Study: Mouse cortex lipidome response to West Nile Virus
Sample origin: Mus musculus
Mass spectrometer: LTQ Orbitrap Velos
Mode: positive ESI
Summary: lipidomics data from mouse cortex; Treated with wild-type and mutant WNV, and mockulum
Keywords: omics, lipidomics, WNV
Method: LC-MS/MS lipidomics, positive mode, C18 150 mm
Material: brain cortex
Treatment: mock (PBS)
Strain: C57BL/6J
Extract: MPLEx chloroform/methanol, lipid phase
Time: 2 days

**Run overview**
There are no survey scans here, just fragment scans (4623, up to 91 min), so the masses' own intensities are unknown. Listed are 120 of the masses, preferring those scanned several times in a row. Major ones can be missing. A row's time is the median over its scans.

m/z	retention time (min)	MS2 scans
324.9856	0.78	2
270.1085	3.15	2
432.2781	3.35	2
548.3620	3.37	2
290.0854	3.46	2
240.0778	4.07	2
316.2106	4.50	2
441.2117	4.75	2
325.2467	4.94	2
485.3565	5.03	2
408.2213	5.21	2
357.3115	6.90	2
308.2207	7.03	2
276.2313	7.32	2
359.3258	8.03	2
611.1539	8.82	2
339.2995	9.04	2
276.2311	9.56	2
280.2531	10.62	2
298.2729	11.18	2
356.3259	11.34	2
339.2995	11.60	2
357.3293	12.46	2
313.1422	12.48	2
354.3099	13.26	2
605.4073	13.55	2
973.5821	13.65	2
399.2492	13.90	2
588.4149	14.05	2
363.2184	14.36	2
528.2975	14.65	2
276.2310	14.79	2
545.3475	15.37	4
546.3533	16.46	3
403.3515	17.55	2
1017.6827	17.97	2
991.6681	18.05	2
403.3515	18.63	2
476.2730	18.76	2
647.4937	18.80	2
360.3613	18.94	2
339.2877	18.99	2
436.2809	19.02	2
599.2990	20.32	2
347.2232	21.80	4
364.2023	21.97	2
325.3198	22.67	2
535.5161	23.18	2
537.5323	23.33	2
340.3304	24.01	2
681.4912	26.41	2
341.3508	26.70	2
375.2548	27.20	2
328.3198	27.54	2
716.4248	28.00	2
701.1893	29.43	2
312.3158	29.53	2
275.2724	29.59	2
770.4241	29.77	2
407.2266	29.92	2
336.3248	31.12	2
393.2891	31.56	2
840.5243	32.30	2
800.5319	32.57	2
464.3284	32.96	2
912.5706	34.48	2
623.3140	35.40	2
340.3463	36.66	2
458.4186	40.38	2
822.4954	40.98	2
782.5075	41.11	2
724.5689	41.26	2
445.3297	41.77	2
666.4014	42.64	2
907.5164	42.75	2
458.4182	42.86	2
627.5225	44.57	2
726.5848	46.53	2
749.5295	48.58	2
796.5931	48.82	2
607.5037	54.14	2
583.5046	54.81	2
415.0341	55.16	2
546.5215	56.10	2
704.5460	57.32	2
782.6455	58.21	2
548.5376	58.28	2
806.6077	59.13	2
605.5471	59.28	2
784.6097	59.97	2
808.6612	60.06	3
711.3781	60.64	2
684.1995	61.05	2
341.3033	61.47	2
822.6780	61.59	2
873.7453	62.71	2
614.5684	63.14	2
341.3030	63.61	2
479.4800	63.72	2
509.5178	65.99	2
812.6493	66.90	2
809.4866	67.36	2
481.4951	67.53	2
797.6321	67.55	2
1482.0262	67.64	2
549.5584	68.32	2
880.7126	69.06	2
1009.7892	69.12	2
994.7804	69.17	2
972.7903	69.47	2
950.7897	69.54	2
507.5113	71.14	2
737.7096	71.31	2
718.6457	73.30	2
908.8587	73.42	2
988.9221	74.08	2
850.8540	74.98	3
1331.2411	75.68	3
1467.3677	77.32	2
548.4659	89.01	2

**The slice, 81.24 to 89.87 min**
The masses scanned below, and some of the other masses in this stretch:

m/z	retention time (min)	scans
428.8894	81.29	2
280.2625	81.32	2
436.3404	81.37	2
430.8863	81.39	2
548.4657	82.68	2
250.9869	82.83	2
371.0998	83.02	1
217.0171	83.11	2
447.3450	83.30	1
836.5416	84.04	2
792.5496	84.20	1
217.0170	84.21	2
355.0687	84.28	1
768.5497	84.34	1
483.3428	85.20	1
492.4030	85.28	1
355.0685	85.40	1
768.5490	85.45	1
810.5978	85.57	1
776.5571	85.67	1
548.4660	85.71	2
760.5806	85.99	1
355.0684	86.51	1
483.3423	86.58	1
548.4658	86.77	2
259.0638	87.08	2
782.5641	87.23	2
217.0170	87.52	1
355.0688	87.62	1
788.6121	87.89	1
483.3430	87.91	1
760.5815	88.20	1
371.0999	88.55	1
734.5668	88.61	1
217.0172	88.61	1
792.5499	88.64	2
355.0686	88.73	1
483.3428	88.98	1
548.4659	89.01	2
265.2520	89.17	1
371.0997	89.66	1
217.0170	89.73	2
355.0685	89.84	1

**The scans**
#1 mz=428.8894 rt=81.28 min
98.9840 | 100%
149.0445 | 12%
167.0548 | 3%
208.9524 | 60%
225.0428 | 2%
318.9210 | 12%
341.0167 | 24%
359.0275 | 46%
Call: [M+H]+ of C9H15Cl6O4P; probably Tris(1,3-dichloro-2-propyl) phosphate, O=P(OC(CCl)CCl)(OC(CCl)CCl)OC(CCl)CCl or a near isomer. Confidence 0.77. Class: Organic phosphoric acids and derivatives.
Possible structures for C9H15Cl6O4P [M+H]+ (probability):
  Tris(1,3-dichloro-2-propyl) phosphate, O=P(OC(CCl)CCl)(OC(CCl)CCl)OC(CCl)CCl 49%
  none of these 51%
Annotated peaks:
  208.9524 C3H8Cl2O4P+

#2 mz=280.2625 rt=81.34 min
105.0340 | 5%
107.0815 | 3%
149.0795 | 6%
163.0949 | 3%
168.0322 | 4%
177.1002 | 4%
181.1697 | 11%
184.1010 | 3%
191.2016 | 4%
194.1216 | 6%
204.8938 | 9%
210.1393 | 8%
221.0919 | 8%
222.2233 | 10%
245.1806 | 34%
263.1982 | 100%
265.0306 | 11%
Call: The ion is C18H34NO+. This scan alone may not settle the call. Some main peaks are unassigned, so the spectrum may be mixed.

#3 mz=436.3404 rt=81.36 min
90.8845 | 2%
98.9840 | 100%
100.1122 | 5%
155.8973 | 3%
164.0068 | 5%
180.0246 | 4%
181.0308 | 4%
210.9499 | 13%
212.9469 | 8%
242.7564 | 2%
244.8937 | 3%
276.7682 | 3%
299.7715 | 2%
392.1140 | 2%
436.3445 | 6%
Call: Ion formula probably C26H46NO4+. This scan alone may not settle the call. Some main peaks are unassigned, so the spectrum may be mixed.

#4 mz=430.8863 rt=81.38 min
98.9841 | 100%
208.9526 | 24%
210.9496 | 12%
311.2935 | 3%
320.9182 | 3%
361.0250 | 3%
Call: Likely inorganic or metal-containing ion. Confidence 0.80.

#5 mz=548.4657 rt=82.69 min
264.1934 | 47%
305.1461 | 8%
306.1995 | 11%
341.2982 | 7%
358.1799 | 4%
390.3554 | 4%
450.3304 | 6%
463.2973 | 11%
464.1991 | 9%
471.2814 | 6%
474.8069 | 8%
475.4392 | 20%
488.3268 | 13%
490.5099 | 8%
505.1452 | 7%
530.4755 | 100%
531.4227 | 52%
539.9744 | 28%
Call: Ion formula probably C34H62NO4+. This scan alone may not settle the call. Some main peaks are unassigned, so the spectrum may be mixed.

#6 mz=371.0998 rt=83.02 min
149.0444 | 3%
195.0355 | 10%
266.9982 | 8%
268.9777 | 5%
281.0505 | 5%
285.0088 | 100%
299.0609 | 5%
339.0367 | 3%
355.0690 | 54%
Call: Likely siloxane background ion. This scan alone may not settle the call. Confidence 0.93.

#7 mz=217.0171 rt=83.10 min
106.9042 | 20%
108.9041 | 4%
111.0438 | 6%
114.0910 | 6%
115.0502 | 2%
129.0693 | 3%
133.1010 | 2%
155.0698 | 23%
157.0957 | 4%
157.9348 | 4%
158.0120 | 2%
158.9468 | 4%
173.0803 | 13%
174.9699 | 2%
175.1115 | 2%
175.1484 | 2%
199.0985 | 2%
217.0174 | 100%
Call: By mass alone: 111.0438 C6H7O2+.

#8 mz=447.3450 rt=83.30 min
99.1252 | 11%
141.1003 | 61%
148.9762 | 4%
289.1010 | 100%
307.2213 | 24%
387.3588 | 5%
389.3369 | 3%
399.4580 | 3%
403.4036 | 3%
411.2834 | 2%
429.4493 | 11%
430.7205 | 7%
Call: Ion formula probably C28H47O4+. This scan alone may not settle the call. Some main peaks are unassigned, so the spectrum may be mixed.

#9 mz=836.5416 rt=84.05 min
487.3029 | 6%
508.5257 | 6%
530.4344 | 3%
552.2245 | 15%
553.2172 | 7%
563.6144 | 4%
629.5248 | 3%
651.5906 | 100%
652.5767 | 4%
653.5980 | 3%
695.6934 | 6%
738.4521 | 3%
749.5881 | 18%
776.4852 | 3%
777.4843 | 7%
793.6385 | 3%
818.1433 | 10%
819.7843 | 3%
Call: Ion formula probably C46H79NO10P+. This scan alone may not settle the call.

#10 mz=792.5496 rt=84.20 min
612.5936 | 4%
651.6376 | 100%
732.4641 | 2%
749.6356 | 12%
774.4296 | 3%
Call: Ion formula probably C45H79NO8P+. Some main peaks are unassigned, so the spectrum may be mixed.

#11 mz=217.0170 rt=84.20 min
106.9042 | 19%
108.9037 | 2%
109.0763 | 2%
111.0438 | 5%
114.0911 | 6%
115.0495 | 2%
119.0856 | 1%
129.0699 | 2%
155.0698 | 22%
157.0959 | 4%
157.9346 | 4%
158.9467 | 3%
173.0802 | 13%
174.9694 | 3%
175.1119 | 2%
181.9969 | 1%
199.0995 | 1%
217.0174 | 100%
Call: By mass alone: 111.0438 C6H7O2+.

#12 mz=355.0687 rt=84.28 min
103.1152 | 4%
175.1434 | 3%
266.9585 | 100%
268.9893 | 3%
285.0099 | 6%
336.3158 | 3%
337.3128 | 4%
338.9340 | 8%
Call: Likely siloxane background ion. This scan alone may not settle the call. Confidence 0.93.

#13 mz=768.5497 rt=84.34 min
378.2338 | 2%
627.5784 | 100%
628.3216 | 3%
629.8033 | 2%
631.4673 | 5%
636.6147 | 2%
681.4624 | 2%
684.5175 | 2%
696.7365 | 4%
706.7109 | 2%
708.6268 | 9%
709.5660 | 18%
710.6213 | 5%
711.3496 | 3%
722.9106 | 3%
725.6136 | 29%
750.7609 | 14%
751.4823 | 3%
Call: Ion formula probably C43H79NO8P+.

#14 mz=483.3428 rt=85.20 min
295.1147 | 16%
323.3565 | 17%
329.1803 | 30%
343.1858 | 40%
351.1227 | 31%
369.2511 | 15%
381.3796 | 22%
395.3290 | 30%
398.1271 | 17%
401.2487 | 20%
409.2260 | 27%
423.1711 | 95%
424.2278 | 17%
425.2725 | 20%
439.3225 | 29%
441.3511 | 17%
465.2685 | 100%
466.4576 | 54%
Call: Ion formula probably C29H48NaO4+. This ion alone may not settle the call.

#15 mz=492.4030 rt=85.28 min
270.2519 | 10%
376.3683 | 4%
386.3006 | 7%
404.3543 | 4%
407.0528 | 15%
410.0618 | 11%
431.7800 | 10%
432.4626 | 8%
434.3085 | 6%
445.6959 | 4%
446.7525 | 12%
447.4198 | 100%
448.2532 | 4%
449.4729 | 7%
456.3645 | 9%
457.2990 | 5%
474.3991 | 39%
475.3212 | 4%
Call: Ion formula probably C30H54NO4+.

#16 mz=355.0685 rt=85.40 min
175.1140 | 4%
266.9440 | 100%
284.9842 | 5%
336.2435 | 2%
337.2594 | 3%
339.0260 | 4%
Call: Likely siloxane background ion. This scan alone may not settle the call. Confidence 0.93.

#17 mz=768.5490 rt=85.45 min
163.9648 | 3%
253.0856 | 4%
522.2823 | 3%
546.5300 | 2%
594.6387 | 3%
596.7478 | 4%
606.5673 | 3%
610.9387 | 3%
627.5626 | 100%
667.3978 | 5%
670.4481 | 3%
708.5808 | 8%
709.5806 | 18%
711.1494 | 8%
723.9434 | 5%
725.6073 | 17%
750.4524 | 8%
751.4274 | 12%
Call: Ion formula probably C43H79NO8P+. Confidence 0.56. Class: Glycerophospholipids.

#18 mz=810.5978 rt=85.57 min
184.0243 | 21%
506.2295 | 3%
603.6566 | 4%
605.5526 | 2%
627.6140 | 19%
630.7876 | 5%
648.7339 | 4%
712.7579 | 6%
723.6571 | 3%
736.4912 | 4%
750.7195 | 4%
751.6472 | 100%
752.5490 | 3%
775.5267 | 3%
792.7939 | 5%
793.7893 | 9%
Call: Ion formula probably C46H85NO8P+.

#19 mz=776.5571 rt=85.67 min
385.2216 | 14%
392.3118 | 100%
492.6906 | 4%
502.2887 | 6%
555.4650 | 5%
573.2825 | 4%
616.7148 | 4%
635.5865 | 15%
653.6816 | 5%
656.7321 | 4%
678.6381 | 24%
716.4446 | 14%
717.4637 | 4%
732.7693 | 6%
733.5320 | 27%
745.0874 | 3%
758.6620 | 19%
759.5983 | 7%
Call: Ion formula probably C45H79NO7P+. This scan alone may not settle the call.

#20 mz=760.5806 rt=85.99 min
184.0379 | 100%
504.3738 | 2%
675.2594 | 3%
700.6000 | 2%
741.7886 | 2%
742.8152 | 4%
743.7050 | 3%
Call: Likely the lipid PC 34:1 (C42H82NO8P, [M+H]+). This scan alone may not settle the call. Confidence 0.76.
Annotated peaks:
  184.0379 C11H6NO2+

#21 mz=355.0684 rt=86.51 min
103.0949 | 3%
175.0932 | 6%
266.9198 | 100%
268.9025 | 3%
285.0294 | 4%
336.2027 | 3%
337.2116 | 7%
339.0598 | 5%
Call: Likely siloxane background ion. This scan alone may not settle the call. Confidence 0.93.

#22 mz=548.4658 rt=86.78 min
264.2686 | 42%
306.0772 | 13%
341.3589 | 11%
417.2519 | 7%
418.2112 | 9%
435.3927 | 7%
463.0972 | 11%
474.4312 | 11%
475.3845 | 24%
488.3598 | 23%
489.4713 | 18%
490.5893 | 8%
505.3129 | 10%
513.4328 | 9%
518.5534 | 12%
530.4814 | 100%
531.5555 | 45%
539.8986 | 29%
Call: Ion formula probably C34H62NO4+. This scan alone may not settle the call. Some main peaks are unassigned, so the spectrum may be mixed.

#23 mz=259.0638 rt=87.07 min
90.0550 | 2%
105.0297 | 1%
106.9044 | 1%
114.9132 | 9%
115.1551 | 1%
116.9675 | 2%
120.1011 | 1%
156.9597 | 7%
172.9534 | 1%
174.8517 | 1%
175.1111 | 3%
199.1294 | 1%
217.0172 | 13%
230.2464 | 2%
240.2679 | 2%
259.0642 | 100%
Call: Precursor loses C3H6 to 217.0172.

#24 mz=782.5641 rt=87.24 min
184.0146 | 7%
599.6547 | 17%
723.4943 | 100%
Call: Likely the lipid PC O-34:2;O (C42H82NO8P, [M+Na]+). Confidence 0.72.
Annotated peaks:
  723.4943 C39H73NaO8P+

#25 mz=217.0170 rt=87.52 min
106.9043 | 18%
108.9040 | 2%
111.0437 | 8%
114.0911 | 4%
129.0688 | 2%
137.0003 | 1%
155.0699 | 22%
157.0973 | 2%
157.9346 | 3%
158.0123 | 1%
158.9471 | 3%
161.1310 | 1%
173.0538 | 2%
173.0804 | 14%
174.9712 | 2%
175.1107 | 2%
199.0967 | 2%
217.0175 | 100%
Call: By mass alone: 111.0437 C6H7O2+.

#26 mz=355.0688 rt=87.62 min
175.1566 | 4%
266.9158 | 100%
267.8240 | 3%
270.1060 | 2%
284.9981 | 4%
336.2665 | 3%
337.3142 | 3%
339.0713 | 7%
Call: Likely siloxane background ion. This scan alone may not settle the call. Confidence 0.93.

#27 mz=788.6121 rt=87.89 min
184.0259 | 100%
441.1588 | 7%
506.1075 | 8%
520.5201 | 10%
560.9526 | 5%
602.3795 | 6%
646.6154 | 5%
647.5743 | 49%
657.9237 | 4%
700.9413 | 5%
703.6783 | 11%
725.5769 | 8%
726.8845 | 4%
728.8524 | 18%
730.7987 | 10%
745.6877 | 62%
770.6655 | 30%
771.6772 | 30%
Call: Ion formula probably C44H87NO8P+. This scan alone may not settle the call.

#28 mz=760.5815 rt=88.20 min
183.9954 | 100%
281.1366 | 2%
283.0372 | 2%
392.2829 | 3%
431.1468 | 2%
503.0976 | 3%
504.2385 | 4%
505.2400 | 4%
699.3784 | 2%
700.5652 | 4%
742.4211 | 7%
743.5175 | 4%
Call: The ion is C42H83NO8P+. This scan alone may not settle the call.

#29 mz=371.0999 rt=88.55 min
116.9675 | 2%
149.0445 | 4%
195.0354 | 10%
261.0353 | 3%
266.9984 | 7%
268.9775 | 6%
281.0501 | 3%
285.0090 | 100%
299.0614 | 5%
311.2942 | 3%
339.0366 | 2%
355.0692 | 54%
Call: Likely siloxane background ion. This scan alone may not settle the call. Confidence 0.93.

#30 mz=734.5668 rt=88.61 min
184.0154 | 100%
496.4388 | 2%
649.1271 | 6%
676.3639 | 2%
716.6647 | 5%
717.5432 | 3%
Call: Ion formula probably C40H81NO8P+. Confidence 0.70.
Annotated peaks:
  184.0154 C7H7NO3P+

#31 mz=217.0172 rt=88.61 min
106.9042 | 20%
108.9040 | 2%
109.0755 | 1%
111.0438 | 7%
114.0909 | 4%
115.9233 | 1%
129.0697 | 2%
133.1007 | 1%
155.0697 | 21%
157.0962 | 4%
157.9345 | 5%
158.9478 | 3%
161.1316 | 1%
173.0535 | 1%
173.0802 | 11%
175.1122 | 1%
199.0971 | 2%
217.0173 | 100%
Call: By mass alone: 111.0438 C6H7O2+.

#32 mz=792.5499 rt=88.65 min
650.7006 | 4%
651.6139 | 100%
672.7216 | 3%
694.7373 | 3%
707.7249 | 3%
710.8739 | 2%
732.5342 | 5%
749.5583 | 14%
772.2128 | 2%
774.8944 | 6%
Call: Ion formula probably C45H79NO8P+. This scan alone may not settle the call.

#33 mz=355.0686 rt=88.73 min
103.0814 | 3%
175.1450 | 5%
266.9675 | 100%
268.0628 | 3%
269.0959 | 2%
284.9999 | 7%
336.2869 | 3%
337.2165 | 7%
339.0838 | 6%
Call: Likely siloxane background ion. This scan alone may not settle the call. Confidence 0.93.

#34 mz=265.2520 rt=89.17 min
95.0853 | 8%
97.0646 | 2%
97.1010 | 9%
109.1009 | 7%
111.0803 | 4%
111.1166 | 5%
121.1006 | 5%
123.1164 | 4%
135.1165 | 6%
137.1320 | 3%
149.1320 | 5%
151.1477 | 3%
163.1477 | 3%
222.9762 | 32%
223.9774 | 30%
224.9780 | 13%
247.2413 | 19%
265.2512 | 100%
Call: The ion is C18H33O+.

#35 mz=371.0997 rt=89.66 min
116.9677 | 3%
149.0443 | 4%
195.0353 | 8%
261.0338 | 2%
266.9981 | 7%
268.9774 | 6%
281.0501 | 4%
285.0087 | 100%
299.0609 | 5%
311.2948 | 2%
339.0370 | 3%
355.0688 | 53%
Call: Likely siloxane background ion. This scan alone may not settle the call. Confidence 0.93.

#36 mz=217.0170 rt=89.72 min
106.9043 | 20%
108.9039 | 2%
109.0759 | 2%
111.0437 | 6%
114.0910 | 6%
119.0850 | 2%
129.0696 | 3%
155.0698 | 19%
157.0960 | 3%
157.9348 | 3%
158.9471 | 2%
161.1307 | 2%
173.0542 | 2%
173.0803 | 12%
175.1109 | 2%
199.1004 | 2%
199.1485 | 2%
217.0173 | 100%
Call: By mass alone: 111.0437 C6H7O2+.

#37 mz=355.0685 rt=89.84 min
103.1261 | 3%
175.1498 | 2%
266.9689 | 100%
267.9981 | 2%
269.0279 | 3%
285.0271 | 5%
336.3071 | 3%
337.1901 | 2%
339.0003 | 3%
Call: Likely inorganic or metal-containing ion. Confidence 0.80.

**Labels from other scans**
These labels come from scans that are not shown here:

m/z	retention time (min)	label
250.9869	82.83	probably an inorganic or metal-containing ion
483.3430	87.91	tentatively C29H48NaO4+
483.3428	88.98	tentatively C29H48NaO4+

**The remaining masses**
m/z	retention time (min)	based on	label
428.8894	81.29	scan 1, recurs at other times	likely Tris(1,3-dichloro-2-propyl) phosphate or an isomer, C9H15Cl6O4P [M+H]+, usually a lab contaminant (perhaps background, or a peak's tail)
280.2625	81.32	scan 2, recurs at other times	probably C18H34NO+ (the spectrum may be mixed) (perhaps background, or a peak's tail)
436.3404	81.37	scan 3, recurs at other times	tentatively C26H46NO4+ (the spectrum may be mixed) (perhaps background, or a peak's tail)
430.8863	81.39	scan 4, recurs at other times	probably an inorganic or metal-containing ion (perhaps background, or a peak's tail)
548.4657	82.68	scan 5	tentatively C34H62NO4+ (the spectrum may be mixed)
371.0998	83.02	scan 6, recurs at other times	probably a siloxane background ion (perhaps background, or a peak's tail)
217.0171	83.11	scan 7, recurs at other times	not assigned (perhaps background, or a peak's tail)
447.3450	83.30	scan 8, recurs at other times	tentatively C28H47O4+ (the spectrum may be mixed) (perhaps background, or a peak's tail)
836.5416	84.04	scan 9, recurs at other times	tentatively C46H79NO10P+ (perhaps background, or a peak's tail)
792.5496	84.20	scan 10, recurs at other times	tentatively C45H79NO8P+ (the spectrum may be mixed) (perhaps background, or a peak's tail)
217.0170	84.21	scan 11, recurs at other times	not assigned (perhaps background, or a peak's tail)
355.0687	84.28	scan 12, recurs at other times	probably a siloxane background ion (perhaps background, or a peak's tail)
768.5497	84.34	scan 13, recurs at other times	tentatively C43H79NO8P+ (perhaps background, or a peak's tail)
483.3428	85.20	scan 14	tentatively C29H48NaO4+
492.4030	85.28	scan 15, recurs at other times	tentatively C30H54NO4+ (perhaps background, or a peak's tail)
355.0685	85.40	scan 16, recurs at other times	probably a siloxane background ion (perhaps background, or a peak's tail)
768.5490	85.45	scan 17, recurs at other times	tentatively C43H79NO8P+ (perhaps background, or a peak's tail)
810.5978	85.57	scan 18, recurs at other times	tentatively C46H85NO8P+ (perhaps background, or a peak's tail)
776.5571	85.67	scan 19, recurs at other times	tentatively C45H79NO7P+ (perhaps background, or a peak's tail)
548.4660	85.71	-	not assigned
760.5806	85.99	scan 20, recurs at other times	likely PC 34:1, C42H82NO8P [M+H]+ (perhaps background, or a peak's tail)
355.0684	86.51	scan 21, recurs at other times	probably a siloxane background ion (perhaps background, or a peak's tail)
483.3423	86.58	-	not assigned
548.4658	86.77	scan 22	tentatively C34H62NO4+ (the spectrum may be mixed)
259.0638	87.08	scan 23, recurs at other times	not assigned (perhaps background, or a peak's tail)
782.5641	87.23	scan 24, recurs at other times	likely PC O-34:2;O, C42H82NO8P [M+Na]+ (perhaps background, or a peak's tail)
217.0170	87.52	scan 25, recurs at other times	not assigned (perhaps background, or a peak's tail)
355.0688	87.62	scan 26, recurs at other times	probably a siloxane background ion (perhaps background, or a peak's tail)
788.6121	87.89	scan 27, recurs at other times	tentatively C44H87NO8P+ (perhaps background, or a peak's tail)
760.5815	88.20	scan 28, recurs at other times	probably C42H83NO8P+ (perhaps background, or a peak's tail)
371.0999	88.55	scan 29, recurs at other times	probably a siloxane background ion (perhaps background, or a peak's tail)
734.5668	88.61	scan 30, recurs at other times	tentatively C40H81NO8P+ (perhaps background, or a peak's tail)
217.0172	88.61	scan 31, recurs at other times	not assigned (perhaps background, or a peak's tail)
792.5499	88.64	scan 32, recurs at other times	tentatively C45H79NO8P+ (perhaps background, or a peak's tail)
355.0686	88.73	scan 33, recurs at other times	probably a siloxane background ion (perhaps background, or a peak's tail)
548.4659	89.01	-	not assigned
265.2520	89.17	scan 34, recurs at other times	probably C18H33O+ (perhaps background, or a peak's tail)
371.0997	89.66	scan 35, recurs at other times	probably a siloxane background ion (perhaps background, or a peak's tail)
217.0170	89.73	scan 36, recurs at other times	not assigned (perhaps background, or a peak's tail)
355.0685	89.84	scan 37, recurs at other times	probably an inorganic or metal-containing ion (perhaps background, or a peak's tail)